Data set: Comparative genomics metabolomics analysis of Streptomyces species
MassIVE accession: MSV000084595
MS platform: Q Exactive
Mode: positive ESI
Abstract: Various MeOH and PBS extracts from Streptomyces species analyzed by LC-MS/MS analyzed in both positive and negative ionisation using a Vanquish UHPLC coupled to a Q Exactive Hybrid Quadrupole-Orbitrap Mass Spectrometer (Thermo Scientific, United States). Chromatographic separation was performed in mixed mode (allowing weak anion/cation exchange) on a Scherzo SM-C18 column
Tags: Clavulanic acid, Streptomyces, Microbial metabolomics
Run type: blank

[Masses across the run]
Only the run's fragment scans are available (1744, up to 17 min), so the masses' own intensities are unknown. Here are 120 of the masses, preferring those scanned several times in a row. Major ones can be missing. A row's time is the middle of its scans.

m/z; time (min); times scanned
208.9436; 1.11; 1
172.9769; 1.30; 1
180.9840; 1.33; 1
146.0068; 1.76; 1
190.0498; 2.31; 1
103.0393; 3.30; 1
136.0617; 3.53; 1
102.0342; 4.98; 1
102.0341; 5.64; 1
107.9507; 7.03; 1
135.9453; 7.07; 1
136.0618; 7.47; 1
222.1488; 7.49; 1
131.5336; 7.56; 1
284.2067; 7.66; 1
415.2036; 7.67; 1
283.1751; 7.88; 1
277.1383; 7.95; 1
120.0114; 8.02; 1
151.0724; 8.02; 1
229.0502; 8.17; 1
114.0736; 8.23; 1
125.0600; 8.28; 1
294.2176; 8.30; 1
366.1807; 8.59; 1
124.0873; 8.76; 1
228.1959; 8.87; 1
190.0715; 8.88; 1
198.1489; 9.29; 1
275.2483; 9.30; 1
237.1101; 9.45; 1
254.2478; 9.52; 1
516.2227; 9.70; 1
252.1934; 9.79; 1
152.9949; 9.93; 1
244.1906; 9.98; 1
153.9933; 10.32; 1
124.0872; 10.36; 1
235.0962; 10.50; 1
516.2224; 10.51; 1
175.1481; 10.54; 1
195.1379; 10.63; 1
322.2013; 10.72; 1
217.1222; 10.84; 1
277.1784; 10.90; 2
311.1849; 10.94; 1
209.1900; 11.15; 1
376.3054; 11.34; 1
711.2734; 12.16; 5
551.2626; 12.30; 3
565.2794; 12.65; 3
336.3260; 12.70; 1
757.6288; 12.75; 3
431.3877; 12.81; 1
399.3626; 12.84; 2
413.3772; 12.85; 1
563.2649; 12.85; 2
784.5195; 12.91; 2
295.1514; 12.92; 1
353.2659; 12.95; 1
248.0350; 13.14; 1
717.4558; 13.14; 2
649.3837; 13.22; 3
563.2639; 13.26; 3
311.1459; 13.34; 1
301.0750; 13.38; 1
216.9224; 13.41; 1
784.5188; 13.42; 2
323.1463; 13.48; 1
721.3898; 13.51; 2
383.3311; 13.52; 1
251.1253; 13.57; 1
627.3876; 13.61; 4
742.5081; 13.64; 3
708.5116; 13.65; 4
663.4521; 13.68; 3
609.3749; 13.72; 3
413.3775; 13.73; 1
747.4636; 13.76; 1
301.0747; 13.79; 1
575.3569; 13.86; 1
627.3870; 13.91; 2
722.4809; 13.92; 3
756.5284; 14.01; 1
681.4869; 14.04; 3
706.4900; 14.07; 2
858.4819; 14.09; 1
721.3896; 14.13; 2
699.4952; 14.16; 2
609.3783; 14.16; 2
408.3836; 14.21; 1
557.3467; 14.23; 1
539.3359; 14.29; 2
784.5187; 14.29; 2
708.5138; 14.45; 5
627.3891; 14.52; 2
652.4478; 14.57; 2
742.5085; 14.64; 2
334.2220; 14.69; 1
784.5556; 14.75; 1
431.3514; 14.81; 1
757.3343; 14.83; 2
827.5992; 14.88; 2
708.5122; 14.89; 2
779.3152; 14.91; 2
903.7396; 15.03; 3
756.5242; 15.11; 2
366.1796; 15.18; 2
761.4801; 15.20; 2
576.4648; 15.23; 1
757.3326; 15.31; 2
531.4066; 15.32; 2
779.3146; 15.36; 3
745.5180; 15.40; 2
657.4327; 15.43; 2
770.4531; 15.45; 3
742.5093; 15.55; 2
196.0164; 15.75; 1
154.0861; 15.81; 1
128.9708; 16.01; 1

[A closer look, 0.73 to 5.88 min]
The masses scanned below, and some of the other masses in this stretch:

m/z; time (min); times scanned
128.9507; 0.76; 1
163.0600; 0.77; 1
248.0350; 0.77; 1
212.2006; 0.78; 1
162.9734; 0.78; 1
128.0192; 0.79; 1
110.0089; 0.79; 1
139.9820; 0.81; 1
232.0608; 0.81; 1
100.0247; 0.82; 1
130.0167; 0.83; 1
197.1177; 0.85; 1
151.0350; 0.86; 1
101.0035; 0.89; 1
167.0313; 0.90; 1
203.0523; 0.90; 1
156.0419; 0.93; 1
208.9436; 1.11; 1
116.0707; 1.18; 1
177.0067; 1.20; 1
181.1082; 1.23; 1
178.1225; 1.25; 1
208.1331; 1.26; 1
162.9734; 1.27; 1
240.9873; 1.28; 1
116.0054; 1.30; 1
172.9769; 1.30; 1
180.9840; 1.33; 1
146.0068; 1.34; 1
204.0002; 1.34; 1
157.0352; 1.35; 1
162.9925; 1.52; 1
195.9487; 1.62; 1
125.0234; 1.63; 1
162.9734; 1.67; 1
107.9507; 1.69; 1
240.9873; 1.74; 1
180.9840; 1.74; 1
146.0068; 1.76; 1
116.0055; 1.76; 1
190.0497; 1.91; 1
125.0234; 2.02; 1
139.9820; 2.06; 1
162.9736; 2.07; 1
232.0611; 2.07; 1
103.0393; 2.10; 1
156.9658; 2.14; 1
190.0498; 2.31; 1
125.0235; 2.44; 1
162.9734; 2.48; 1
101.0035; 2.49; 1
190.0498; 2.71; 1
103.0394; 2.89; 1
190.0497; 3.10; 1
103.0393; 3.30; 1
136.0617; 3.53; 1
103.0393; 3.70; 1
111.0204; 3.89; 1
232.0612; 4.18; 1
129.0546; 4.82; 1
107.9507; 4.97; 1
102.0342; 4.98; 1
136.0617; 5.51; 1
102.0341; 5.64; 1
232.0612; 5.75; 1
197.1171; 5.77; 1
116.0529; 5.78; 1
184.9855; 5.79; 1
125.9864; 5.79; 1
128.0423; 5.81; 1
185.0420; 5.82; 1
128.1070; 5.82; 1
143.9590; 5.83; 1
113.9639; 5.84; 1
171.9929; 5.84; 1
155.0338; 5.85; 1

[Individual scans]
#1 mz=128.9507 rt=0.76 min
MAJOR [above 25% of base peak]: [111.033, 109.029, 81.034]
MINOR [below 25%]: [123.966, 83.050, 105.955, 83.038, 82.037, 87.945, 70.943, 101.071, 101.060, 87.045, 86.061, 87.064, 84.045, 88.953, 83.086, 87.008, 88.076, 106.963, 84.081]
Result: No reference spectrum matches. Formula: undetermined.

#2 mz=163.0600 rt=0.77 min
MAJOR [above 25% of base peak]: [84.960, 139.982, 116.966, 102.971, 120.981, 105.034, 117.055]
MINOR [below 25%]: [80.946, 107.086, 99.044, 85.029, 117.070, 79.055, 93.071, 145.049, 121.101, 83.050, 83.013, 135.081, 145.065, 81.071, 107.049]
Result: Best ion formula, uncertain: C6H11O5+. Some main peaks are unassigned, so the spectrum may be mixed.

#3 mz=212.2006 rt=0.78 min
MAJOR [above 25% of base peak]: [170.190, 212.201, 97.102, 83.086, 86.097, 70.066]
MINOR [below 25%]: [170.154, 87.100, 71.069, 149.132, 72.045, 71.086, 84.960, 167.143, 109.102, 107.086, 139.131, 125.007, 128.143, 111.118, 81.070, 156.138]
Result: Ion C13H26NO+, likely [M+H]+ of C13H25NO; structure open.
Peak assignments: 70.066: C4H8N+; 71.086: C5H11+; 72.045: C3H6NO+; 81.070: C6H9+; 83.086: C6H11+; 86.097: C5H12N+; 97.102: C7H13+; 107.086: C8H11+; 109.102: C8H13+; 111.118: C8H15+; 128.143: C8H18N+; 149.132: C11H17+; 156.138: C9H18NO+; 167.143: C11H19O+; 170.154: C10H20NO+; 170.190: C11H24N+; 212.201: precursor
Chance of each structure for C13H25NO [M+H]+: N-undec-10-enylacetamide, C=CCCCCCCCCCNC(C)=O: 16%; not listed: 84%

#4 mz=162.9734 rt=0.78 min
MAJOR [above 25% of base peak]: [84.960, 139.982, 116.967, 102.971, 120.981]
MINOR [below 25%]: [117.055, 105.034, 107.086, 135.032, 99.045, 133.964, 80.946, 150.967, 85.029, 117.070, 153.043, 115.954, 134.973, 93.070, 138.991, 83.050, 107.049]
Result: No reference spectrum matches. Formula: undetermined.

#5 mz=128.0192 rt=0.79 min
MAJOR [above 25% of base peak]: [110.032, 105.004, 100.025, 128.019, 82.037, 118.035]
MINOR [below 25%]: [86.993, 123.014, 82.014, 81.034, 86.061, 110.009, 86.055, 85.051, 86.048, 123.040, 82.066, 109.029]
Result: Likely magnesium adduct ion: MgC3H6NO3+.

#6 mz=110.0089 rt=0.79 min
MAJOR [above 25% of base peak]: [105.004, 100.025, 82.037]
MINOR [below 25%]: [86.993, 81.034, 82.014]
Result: Likely magnesium adduct ion: MgC3H4NO2+.

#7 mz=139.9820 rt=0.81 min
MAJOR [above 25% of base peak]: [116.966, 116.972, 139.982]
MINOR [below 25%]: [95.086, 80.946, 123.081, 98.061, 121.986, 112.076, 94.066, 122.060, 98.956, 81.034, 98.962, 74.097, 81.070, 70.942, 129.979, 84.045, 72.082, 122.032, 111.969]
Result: Reads as inorganic or metal-containing ion. This scan alone may not settle the call.

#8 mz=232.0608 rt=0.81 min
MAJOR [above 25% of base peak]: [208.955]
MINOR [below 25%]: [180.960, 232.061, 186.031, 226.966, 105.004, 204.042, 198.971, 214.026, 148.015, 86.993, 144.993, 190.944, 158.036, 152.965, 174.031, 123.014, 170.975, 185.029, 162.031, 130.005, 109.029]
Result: Best ion formula, uncertain: C7H15NNaO4S+. This scan alone may not settle the call. Some main peaks are unassigned, so the spectrum may be mixed.

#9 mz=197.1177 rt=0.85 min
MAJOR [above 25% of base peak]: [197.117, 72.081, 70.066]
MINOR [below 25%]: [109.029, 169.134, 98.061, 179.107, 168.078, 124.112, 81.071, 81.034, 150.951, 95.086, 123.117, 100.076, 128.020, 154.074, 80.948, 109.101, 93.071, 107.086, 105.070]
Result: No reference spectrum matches. Formula: undetermined. Neutral losses: H2O to 179.107, C2H2O3 to 123.117. Small ions: 124.112 C8H14N+, 123.117 C9H15+, 109.101 C8H13+, 109.029 C6H5O2+, 107.086 C8H11+, 105.070 C8H9+, 95.086 C7H11+.

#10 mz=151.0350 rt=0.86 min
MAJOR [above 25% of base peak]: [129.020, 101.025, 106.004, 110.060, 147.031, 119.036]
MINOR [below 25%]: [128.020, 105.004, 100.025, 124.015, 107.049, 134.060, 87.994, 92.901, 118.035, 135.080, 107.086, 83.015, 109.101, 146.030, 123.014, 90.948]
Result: Likely magnesium adduct ion: MgC5H7N2O2+. This scan alone may not settle the call.

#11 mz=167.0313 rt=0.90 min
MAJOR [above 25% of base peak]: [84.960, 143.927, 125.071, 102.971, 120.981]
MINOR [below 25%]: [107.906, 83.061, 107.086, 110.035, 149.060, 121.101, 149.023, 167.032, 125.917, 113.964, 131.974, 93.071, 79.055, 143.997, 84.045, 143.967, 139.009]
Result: Ion formula C6H8NaO4+; adduct and structure open. This ion alone may not settle the call. Some main peaks are unassigned, so the spectrum may be mixed.

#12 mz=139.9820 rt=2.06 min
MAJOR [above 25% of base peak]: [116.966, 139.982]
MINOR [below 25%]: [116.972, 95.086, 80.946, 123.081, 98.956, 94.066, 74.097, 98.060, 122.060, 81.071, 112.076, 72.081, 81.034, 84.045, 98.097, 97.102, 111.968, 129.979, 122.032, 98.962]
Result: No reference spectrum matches. Formula: undetermined.

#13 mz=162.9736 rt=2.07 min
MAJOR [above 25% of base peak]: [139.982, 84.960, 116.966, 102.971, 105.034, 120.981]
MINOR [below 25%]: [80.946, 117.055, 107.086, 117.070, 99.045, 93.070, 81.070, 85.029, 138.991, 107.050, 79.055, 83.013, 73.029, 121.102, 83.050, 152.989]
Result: Likely calcium adduct ion: CaC3H7O3S+.

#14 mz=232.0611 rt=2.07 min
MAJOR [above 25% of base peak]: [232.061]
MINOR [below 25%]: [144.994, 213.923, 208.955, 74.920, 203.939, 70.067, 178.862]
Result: Ion formula C7H15NNaO4S+; adduct and structure open. This scan alone may not settle the call.

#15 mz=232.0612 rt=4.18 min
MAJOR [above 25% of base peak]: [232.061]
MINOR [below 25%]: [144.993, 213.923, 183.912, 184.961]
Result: Ion formula C7H15NNaO4S+; adduct and structure open. This scan alone may not settle the call.

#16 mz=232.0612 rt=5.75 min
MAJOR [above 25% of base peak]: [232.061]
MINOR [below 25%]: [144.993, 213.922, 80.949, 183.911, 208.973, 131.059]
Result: Ion formula C7H15NNaO4S+; adduct and structure open. This scan alone may not settle the call.

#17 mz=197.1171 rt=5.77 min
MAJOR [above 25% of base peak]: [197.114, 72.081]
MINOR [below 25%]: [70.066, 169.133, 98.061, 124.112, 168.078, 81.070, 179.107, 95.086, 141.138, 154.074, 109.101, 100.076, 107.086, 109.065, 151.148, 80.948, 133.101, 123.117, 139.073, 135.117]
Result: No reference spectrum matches. Formula: undetermined. Neutral losses: H2O to 179.107, CH2O2 + H2O to 133.101, C2H2O3 to 123.117. Small ions: 135.117 C10H15+, 133.101 C10H13+, 124.112 C8H14N+, 123.117 C9H15+, 109.101 C8H13+, 109.065 C7H9O+, 107.086 C8H11+, 95.086 C7H11+, 81.070 C6H9+, 72.081 C4H10N+.

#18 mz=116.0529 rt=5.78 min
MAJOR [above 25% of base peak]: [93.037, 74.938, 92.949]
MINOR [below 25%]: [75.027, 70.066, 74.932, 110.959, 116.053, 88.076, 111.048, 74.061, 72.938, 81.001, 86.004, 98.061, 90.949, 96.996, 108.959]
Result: Best ion formula, uncertain: C5H10NS+. The call may need more than this one scan. Some main peaks are unassigned, so the spectrum may be mixed.

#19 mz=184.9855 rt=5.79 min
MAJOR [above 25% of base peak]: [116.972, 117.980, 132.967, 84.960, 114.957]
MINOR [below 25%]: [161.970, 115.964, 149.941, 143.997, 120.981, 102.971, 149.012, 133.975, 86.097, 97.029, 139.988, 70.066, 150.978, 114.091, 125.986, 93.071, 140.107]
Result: Reads as inorganic or metal-containing ion.

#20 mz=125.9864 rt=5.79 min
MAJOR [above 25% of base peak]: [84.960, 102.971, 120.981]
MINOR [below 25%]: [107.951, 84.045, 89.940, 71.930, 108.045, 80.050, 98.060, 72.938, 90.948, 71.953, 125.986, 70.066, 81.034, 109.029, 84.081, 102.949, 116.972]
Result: Likely calcium adduct ion: CaC3H4NO2+.

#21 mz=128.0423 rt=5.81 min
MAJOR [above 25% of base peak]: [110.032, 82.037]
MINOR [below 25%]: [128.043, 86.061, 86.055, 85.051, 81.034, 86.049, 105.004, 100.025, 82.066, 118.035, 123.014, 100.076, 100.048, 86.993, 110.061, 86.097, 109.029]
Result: Ion formula C6H7O3+; adduct and structure open. What was isolated is the M+1 isotope of that ion.

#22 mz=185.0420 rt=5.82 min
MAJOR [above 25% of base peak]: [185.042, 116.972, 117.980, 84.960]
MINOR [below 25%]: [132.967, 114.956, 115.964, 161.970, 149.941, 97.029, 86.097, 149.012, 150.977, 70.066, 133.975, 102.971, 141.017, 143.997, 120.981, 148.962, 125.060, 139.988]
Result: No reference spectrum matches. Formula: undetermined.

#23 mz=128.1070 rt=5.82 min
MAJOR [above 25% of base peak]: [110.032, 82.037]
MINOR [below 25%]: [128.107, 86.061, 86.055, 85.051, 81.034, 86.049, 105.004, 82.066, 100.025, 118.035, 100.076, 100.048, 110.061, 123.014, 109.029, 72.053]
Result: Best ion formula, uncertain: C7H14NO+.

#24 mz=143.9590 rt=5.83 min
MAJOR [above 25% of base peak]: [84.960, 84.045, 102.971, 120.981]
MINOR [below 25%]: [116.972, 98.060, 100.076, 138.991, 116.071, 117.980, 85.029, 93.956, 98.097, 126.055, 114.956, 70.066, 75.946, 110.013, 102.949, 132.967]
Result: Reads as inorganic or metal-containing ion. This scan alone may not settle the call.

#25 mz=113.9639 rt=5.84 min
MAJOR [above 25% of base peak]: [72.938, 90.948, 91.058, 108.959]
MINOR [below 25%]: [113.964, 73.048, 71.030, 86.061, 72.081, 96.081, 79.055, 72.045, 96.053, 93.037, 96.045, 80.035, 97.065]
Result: Likely iron adduct ion: FeC2H4NO+.

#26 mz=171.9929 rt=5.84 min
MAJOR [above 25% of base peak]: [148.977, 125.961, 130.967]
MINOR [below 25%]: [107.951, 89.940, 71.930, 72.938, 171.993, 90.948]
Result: Reads as inorganic or metal-containing ion.

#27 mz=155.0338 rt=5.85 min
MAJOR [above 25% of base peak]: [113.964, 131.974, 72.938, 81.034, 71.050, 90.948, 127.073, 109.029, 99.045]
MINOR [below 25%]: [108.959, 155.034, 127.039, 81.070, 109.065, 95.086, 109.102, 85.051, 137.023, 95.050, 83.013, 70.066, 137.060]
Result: Ion formula C7H7O4+; adduct and structure open. This scan alone may not settle the call. Some main peaks are unassigned, so the spectrum may be mixed.

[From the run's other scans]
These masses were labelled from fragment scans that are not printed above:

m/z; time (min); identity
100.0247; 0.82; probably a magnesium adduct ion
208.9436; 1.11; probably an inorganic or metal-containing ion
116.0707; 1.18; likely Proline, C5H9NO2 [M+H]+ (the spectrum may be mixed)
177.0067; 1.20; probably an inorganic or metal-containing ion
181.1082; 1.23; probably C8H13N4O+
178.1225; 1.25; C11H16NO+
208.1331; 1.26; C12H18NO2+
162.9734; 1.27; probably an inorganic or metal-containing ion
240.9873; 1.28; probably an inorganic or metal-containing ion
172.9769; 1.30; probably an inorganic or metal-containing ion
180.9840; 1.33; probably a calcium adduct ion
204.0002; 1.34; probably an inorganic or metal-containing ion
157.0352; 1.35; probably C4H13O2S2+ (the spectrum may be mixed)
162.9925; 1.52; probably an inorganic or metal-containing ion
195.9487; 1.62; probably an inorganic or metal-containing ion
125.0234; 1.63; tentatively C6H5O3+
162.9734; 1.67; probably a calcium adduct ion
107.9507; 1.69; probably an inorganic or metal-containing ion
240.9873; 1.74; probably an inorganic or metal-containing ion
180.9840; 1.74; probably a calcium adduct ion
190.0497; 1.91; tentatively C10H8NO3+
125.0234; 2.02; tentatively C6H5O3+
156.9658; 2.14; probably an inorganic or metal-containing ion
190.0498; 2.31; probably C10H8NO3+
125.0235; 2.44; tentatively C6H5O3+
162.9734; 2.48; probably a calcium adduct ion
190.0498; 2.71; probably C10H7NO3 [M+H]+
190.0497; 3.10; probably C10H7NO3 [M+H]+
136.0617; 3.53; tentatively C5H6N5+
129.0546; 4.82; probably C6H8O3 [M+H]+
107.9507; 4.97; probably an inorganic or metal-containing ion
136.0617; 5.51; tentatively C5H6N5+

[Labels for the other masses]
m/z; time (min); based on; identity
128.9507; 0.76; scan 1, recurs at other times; no label (perhaps background, or a peak's tail)
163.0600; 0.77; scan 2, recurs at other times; tentatively C6H11O5+ (the spectrum may be mixed) (perhaps background, or a peak's tail)
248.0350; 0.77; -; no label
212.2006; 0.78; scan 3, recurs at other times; probably C13H25NO [M+H]+ (perhaps background, or a peak's tail)
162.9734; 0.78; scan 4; no label
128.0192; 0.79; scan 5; probably a magnesium adduct ion
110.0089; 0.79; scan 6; probably a magnesium adduct ion
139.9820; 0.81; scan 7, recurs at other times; probably an inorganic or metal-containing ion (perhaps background, or a peak's tail)
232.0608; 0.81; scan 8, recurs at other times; tentatively C7H15NNaO4S+ (the spectrum may be mixed) (perhaps background, or a peak's tail)
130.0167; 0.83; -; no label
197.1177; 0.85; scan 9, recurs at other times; no label (perhaps background, or a peak's tail)
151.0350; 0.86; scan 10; probably a magnesium adduct ion
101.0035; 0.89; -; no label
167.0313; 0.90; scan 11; probably C6H8NaO4+ (the spectrum may be mixed)
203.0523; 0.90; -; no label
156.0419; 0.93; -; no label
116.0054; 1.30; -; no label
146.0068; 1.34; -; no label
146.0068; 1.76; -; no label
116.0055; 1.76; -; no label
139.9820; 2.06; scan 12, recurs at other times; no label (perhaps background, or a peak's tail)
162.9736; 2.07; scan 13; probably a calcium adduct ion
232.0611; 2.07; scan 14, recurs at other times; probably C7H15NNaO4S+ (perhaps background, or a peak's tail)
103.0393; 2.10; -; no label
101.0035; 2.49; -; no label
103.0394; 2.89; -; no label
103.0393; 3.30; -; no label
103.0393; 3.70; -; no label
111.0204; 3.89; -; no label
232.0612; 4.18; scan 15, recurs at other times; probably C7H15NNaO4S+ (perhaps background, or a peak's tail)
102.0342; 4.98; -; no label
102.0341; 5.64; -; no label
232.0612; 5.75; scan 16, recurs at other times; probably C7H15NNaO4S+ (perhaps background, or a peak's tail)
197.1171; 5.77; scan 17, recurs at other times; no label (perhaps background, or a peak's tail)
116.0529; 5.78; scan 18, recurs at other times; tentatively C5H10NS+ (the spectrum may be mixed) (perhaps background, or a peak's tail)
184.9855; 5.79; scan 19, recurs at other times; probably an inorganic or metal-containing ion (perhaps background, or a peak's tail)
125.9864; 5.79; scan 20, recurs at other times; probably a calcium adduct ion (perhaps background, or a peak's tail)
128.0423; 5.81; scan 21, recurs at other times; perhaps an isotope peak of C6H7O3+ (perhaps background, or a peak's tail)
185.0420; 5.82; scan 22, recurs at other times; no label (perhaps background, or a peak's tail)
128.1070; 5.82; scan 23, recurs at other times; tentatively C7H14NO+ (perhaps background, or a peak's tail)
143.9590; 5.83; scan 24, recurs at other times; probably an inorganic or metal-containing ion (perhaps background, or a peak's tail)
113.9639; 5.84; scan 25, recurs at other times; probably an iron adduct ion (perhaps background, or a peak's tail)
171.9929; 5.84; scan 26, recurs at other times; probably an inorganic or metal-containing ion (perhaps background, or a peak's tail)
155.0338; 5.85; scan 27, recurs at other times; probably C7H7O4+ (the spectrum may be mixed) (perhaps background, or a peak's tail)